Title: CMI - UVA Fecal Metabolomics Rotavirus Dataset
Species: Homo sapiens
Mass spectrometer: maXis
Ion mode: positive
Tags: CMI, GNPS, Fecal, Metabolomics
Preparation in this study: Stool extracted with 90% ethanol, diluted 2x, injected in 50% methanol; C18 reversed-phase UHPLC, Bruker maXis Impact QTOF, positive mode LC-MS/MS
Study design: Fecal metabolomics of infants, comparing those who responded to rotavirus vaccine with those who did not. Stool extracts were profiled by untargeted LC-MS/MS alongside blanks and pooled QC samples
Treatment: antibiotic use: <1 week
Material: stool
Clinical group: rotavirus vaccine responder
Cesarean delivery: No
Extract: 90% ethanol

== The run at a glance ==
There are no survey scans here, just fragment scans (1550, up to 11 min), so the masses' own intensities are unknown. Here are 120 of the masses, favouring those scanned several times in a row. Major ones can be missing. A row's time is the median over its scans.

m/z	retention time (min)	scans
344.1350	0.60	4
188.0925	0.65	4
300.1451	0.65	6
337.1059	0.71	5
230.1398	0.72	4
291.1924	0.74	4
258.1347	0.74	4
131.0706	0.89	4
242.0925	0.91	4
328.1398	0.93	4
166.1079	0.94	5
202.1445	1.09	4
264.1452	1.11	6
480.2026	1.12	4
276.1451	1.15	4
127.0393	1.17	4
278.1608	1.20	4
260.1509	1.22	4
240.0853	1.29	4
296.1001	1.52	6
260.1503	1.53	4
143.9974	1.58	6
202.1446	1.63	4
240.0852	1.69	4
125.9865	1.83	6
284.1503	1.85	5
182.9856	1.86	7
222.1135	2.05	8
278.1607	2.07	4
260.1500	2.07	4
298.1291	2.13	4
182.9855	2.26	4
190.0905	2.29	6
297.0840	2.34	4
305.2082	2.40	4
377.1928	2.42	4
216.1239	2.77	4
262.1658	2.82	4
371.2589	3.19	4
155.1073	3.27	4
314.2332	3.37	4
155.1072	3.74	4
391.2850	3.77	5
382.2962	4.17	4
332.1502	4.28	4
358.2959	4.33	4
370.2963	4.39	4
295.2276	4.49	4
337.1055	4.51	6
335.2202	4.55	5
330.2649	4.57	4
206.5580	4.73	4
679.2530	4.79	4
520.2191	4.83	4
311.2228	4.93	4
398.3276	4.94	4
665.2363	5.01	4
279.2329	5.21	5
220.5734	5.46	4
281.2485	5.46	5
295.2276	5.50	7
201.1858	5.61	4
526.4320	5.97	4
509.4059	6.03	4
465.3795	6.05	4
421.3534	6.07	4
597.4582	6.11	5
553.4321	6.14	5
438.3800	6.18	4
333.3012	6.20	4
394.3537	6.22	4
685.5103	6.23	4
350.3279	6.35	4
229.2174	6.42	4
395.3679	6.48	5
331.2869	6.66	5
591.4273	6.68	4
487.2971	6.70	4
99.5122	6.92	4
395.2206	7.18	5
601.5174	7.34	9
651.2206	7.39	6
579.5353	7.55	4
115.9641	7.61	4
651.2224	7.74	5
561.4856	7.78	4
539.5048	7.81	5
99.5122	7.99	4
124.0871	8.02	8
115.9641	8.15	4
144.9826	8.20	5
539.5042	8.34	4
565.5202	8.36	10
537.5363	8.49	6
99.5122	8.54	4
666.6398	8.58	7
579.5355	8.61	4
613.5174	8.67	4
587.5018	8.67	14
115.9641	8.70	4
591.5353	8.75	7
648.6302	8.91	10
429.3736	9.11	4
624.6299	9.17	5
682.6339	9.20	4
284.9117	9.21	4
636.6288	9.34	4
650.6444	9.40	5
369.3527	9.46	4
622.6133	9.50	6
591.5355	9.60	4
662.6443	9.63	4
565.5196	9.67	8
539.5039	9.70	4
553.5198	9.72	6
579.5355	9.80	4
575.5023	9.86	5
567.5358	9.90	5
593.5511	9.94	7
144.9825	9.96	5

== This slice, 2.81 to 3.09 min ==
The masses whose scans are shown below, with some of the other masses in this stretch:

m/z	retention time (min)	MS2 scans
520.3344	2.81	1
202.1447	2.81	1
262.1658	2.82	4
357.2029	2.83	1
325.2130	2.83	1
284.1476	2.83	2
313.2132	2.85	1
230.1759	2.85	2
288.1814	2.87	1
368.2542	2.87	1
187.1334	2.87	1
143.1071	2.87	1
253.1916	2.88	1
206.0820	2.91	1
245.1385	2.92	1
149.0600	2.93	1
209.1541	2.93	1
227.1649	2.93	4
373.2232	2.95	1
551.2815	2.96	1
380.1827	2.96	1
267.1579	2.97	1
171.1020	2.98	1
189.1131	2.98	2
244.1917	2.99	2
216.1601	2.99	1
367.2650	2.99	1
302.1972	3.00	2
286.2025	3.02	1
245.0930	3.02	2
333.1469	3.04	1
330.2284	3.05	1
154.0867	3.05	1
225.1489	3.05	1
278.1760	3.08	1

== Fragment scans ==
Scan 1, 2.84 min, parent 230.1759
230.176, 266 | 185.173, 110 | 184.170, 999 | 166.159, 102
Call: Fragments: 184.170 C11H22NO+, 166.159 C11H20N+. Ion C12H24NO3+, likely [M+H]+ of C12H23NO3; structure open. Estimated probability 0.93. Class: Carboxylic acids and derivatives.

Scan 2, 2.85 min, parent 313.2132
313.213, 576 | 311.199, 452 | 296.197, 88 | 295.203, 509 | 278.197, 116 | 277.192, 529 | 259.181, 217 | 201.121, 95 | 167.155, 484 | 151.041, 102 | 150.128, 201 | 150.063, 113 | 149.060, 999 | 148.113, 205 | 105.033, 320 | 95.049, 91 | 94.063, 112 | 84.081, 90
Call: Assigned product ions: 277.192 C16H25N2O2+, 149.060 C9H9O2+. Ion formula probably C16H29N2O4+. Estimated probability 0.83.

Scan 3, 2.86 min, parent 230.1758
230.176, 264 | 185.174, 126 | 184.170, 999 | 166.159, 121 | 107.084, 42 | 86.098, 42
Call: Ion C12H24NO3+, likely [M+H]+ of C12H23NO3; structure open. A better scan would help confirm this. Estimated probability 0.92.

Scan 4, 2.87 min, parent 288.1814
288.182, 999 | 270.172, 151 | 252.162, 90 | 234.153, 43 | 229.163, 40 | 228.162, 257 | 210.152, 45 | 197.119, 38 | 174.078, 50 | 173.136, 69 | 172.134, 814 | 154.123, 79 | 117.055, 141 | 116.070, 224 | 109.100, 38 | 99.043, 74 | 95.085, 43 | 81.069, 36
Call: Ion C14H26NO5+, likely [M+H]+ of C14H25NO5; structure open. Estimated probability 0.89. Class: Carboxylic acids and derivatives. A better scan would help confirm this.

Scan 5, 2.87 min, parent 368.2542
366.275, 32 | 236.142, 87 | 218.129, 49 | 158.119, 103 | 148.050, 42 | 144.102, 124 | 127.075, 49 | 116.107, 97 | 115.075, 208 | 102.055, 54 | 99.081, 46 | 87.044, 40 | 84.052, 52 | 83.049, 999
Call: Candidate ion formulas, none certain: C19H34N3O4+, score 0.15. Low-mass fragments fit 158.119 C8H16NO2+, 144.102 C7H14NO2+, 116.107 C6H14NO+, 102.055 C4H8NO2+.

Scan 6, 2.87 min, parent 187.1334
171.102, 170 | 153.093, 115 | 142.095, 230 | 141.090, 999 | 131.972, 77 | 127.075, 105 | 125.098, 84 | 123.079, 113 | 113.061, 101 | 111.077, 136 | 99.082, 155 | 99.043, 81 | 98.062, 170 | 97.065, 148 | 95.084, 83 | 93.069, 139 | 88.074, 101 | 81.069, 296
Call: Ion C10H19O3+, likely [M+H]+ of C10H18O3; structure open. Estimated probability 0.78.
Possible structures for C10H18O3 [M+H]+ (probability): 1-[(2S,4R,5R)-2-ethyl-5-methyl-1,3-dioxan-4-yl]propan-2-one, CCC1OCC(C)C(CC(C)=O)O1 0.10; ethyl 2-acetylhexanoate, CCCCC(C(C)=O)C(=O)OCC 0.05; none of these 0.85

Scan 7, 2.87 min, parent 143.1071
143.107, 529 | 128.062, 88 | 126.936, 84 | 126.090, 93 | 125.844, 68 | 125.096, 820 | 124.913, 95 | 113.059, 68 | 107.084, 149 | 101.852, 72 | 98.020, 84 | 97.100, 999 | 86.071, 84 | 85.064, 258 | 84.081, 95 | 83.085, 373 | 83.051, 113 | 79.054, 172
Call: Composition C8H15O2+; not identified further. A better scan would help confirm this.

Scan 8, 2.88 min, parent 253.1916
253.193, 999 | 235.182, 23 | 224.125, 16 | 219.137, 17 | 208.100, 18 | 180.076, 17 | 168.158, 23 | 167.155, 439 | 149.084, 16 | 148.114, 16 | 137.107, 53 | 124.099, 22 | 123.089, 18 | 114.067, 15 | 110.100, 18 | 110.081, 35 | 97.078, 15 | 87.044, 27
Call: Ion formula probably C14H25N2O2+. A better scan would help confirm this. Estimated probability 0.71.

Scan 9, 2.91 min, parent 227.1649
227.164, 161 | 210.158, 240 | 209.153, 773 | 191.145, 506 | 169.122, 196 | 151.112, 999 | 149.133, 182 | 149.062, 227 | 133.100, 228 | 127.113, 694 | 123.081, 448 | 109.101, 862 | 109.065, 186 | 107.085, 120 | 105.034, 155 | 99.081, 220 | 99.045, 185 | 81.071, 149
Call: Fragment formulas: 169.122 C10H17O2+, 151.112 C10H15O+, 127.113 C8H15O+, 123.081 C8H11O+, 109.101 C8H13+, 99.081 C6H11O+. Ion C13H23O3+, likely [M+H]+ of C13H22O3; structure open. Estimated probability 0.88.
Possible structures for C13H22O3 [M+H]+ (probability): 6,6-dimethyl-2,5,10-undecanetrione, CC(=O)CCCC(C)(C)C(=O)CCC(C)=O 0.19; none of these 0.81

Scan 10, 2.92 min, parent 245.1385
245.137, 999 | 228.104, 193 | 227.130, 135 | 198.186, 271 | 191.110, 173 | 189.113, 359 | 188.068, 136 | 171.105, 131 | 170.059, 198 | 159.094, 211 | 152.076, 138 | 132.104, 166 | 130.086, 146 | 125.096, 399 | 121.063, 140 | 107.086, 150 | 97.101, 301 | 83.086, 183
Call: Ion formula probably C12H21O5+.

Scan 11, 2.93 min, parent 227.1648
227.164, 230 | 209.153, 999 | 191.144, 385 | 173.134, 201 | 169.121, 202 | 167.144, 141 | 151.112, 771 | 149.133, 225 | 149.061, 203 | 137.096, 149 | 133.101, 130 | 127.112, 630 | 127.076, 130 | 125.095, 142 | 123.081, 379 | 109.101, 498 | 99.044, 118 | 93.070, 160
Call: Composition C13H23O3+; not identified further. Estimated probability 1.00.

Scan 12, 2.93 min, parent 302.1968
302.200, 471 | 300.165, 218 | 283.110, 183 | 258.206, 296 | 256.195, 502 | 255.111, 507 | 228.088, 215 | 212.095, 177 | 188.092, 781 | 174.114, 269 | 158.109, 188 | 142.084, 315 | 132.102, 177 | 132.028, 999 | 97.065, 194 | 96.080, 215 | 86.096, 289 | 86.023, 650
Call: Ion formula probably C15H28NO5+.

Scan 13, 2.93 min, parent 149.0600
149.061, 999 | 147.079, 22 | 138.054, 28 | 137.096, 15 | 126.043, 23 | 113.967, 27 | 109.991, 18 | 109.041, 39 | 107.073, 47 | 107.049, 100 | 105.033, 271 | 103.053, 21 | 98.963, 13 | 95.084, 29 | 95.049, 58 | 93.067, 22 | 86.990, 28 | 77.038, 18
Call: Ion C9H9O2+, likely [M+H]+ of C9H8O2; structure open. Estimated probability 0.93.

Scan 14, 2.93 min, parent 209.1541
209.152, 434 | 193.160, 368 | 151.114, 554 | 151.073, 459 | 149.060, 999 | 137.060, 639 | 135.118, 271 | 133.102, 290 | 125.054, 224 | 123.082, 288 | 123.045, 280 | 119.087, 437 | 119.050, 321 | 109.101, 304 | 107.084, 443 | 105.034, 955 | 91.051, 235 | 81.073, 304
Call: Fragments: 137.060 C8H9O2+, 105.034 C7H5O+. Ion formula probably C13H21O2+.

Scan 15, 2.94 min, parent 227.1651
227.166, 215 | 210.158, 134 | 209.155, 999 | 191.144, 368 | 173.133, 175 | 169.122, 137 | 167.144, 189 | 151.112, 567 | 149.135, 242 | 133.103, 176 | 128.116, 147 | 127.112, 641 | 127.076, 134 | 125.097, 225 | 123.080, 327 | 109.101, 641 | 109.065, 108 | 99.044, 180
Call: Assigned ions: 191.144 C13H19O+, 151.112 C10H15O+, 127.112 C8H15O+, 109.101 C8H13+. Ion C13H23O3+, likely [M+H]+ of C13H22O3; structure open. Estimated probability 0.90.
Possible structures for C13H22O3 [M+H]+ (probability): 6,6-dimethyl-2,5,10-undecanetrione, CC(=O)CCCC(C)(C)C(=O)CCC(C)=O 0.19; none of these 0.81

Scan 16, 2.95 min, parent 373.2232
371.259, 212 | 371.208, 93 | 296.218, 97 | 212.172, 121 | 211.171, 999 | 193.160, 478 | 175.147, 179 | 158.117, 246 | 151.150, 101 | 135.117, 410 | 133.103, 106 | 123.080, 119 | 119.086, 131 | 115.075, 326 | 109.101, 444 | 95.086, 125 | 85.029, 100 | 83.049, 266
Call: Composition C19H33O7+; not identified further. Estimated probability 1.00. Class: Fatty Acyls.

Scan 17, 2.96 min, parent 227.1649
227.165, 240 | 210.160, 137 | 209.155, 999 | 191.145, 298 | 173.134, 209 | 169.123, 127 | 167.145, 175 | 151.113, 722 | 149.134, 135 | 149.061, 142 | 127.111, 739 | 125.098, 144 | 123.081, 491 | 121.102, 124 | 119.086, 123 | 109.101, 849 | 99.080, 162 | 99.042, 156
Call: Ion C13H23O3+, likely [M+H]+ of C13H22O3; structure open. Estimated probability 0.89.
Possible structures for C13H22O3 [M+H]+ (probability): 6,6-dimethyl-2,5,10-undecanetrione, CC(=O)CCCC(C)(C)C(=O)CCC(C)=O 0.19; none of these 0.81

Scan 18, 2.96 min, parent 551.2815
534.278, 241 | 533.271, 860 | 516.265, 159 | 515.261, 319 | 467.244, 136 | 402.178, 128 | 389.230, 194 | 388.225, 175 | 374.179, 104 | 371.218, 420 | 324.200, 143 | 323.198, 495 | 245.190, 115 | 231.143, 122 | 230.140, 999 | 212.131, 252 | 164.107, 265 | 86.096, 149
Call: Mass differences fit H2O to 533.271, 2 H2O to 515.261, C6H10O5 to 389.230, C6H12O6 to 371.218.

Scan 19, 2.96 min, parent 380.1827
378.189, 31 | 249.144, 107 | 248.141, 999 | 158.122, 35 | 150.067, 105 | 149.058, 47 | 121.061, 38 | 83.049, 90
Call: [M+H]+ of C18H25N3O6, probably CCCCCC(=O)Cc1cnc2ccn(C3OC(CO)C(O)C3O)c(=O)n12. Estimated probability 0.73. Class: Pyrimidine nucleosides.
Possible structures for C18H25N3O6 [M+H]+ (probability): CCCCCC(=O)Cc1cnc2ccn(C3OC(CO)C(O)C3O)c(=O)n12 0.73; none of these 0.27

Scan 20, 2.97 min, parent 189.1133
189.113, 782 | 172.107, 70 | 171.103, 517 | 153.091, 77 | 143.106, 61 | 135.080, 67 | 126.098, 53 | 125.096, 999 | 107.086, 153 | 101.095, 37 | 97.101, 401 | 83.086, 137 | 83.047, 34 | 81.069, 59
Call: C9H16O4, seen as [M+H]+. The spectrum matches Azelaic acid, O=C(O)CCCCCCCC(=O)O (MSI level 2). (Fatty Acyls)

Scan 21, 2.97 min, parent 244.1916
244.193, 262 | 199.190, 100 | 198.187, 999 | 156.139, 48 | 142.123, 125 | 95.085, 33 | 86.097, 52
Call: Composition C13H26NO3+; not identified further. A better scan would help confirm this.

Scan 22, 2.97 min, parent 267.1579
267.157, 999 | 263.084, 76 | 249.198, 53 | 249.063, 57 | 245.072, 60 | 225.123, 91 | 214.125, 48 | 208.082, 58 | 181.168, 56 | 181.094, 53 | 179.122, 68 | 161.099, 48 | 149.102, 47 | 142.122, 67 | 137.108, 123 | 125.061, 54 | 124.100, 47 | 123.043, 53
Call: Low-mass fragments fit 137.108 C8H13N2+.

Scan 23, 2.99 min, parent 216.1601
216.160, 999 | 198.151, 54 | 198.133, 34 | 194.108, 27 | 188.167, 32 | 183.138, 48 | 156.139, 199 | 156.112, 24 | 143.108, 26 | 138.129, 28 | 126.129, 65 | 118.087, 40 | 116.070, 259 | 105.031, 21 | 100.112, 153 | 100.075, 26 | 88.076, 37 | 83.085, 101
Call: Fragments: 156.139 C9H18NO+, 126.129 C8H16N+, 118.087 C5H12NO2+, 116.070 C5H10NO2+, 100.112 C6H14N+, 83.085 C6H11+. Ion C11H22NO3+, likely [M+H]+ of C11H21NO3; structure open. Estimated probability 0.70.

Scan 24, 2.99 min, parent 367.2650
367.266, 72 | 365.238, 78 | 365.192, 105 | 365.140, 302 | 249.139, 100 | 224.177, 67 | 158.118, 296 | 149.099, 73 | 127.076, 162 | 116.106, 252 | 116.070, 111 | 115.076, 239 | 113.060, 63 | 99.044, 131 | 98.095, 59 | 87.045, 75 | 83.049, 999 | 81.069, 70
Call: Low-mass fragments fit 158.118 C8H16NO2+, 127.076 C7H11O2+, 116.070 C5H10NO2+, 115.076 C6H11O2+, 99.044 C5H7O2+.

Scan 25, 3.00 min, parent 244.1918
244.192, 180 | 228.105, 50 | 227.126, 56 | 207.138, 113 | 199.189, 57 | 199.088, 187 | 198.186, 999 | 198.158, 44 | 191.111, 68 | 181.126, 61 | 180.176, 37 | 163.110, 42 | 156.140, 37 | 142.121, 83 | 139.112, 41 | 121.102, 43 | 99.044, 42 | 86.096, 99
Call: Fragments: 198.186 C12H24NO+, 139.112 C9H15O+, 121.102 C9H13+, 99.044 C5H7O2+, 86.096 C5H12N+. Ion C13H26NO3+, likely [M+H]+ of C13H25NO3; structure open. Estimated probability 0.80. Class: Carboxylic acids and derivatives.

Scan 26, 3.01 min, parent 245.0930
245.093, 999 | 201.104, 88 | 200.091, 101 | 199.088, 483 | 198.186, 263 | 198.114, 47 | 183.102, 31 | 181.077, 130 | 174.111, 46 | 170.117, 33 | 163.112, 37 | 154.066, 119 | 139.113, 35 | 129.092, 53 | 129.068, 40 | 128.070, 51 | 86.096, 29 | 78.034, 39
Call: Ion C13H13N2O3+, likely [M+H]+ of C13H12N2O3; structure open. Estimated probability 0.81.

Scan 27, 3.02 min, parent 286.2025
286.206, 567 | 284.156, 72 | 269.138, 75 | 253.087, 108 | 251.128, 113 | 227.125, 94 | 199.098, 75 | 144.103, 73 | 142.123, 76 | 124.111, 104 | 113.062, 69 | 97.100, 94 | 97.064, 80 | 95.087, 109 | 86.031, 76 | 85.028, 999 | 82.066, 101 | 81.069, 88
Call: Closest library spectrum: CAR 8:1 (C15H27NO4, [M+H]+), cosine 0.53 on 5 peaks; too weak to name it. Candidate ion formulas, none certain: C15H28NO4+, score 0.25. Low-mass fragments fit 144.103 C7H14NO2+, 85.028 C4H5O2+, 82.066 C5H8N+.

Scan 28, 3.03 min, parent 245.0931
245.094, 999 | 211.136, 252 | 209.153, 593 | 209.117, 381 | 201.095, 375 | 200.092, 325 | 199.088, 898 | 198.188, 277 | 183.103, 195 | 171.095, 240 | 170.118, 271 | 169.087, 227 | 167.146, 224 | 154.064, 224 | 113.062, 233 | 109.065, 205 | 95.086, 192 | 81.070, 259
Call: Assigned product ions: 199.088 C12H11N2O+, 109.065 C7H9O+, 81.070 C6H9+. Ion formula probably C13H13N2O3+. Much of the strong signal is not assigned to this ion.

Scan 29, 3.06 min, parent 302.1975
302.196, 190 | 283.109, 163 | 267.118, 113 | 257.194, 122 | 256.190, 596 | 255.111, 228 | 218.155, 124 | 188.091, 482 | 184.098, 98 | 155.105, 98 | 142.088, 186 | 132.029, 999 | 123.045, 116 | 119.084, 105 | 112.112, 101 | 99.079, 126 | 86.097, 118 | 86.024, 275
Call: Ion formula probably C15H28NO5+. Estimated probability 0.82.

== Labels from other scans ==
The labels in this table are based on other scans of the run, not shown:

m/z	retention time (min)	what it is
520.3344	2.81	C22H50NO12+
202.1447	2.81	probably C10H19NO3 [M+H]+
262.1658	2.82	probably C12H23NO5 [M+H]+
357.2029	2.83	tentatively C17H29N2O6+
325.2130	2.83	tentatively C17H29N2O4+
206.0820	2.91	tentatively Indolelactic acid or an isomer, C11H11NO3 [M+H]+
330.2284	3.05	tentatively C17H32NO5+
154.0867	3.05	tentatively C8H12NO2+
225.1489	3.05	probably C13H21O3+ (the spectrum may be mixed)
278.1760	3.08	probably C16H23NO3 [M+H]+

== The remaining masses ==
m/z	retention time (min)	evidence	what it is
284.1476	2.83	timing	probably [M+Na]+ of the molecule that gives 262.1658 (C12H23NO5)
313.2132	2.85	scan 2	tentatively C16H29N2O4+
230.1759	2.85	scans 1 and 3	probably C12H23NO3 [M+H]+
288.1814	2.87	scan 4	probably C14H25NO5 [M+H]+
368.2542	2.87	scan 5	no label
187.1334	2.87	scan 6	probably C10H18O3 [M+H]+
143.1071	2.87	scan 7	probably C8H15O2+
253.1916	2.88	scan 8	tentatively C14H25N2O2+
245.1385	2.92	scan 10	tentatively C12H21O5+
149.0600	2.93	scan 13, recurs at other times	probably C9H8O2 [M+H]+ (perhaps background, or a peak's tail)
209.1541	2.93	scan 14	tentatively C13H21O2+
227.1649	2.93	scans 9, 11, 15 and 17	probably C13H22O3 [M+H]+
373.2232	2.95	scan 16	C19H33O7+
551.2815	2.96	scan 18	no label
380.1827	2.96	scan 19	likely CCCCCC(=O)Cc1cnc2ccn(C3OC(CO)C(O)C3O)c(=O)n12, C18H25N3O6 [M+H]+
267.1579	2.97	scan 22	no label
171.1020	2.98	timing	probably [M+H-H2O]+ of the molecule that gives 189.1131 (putatively Azelaic acid)
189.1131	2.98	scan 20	putatively Azelaic acid, C9H16O4 [M+H]+
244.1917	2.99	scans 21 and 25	probably C13H25NO3 [M+H]+
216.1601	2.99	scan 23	probably C11H21NO3 [M+H]+
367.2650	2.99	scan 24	no label
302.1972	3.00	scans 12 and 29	tentatively C15H28NO5+
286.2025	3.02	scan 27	no label
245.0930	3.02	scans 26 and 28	probably C13H12N2O3 [M+H]+
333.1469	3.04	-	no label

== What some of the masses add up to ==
- At 2.82 min, 2 masses probably come from one molecule, C12H23NO5: 262.1658 [M+H]+ and 284.1476 [M+Na]+.
- At 2.98 min, 2 masses probably come from one molecule, putatively Azelaic acid (C9H16O4): 189.1131 [M+H]+ and 171.1020 [M+H-H2O]+.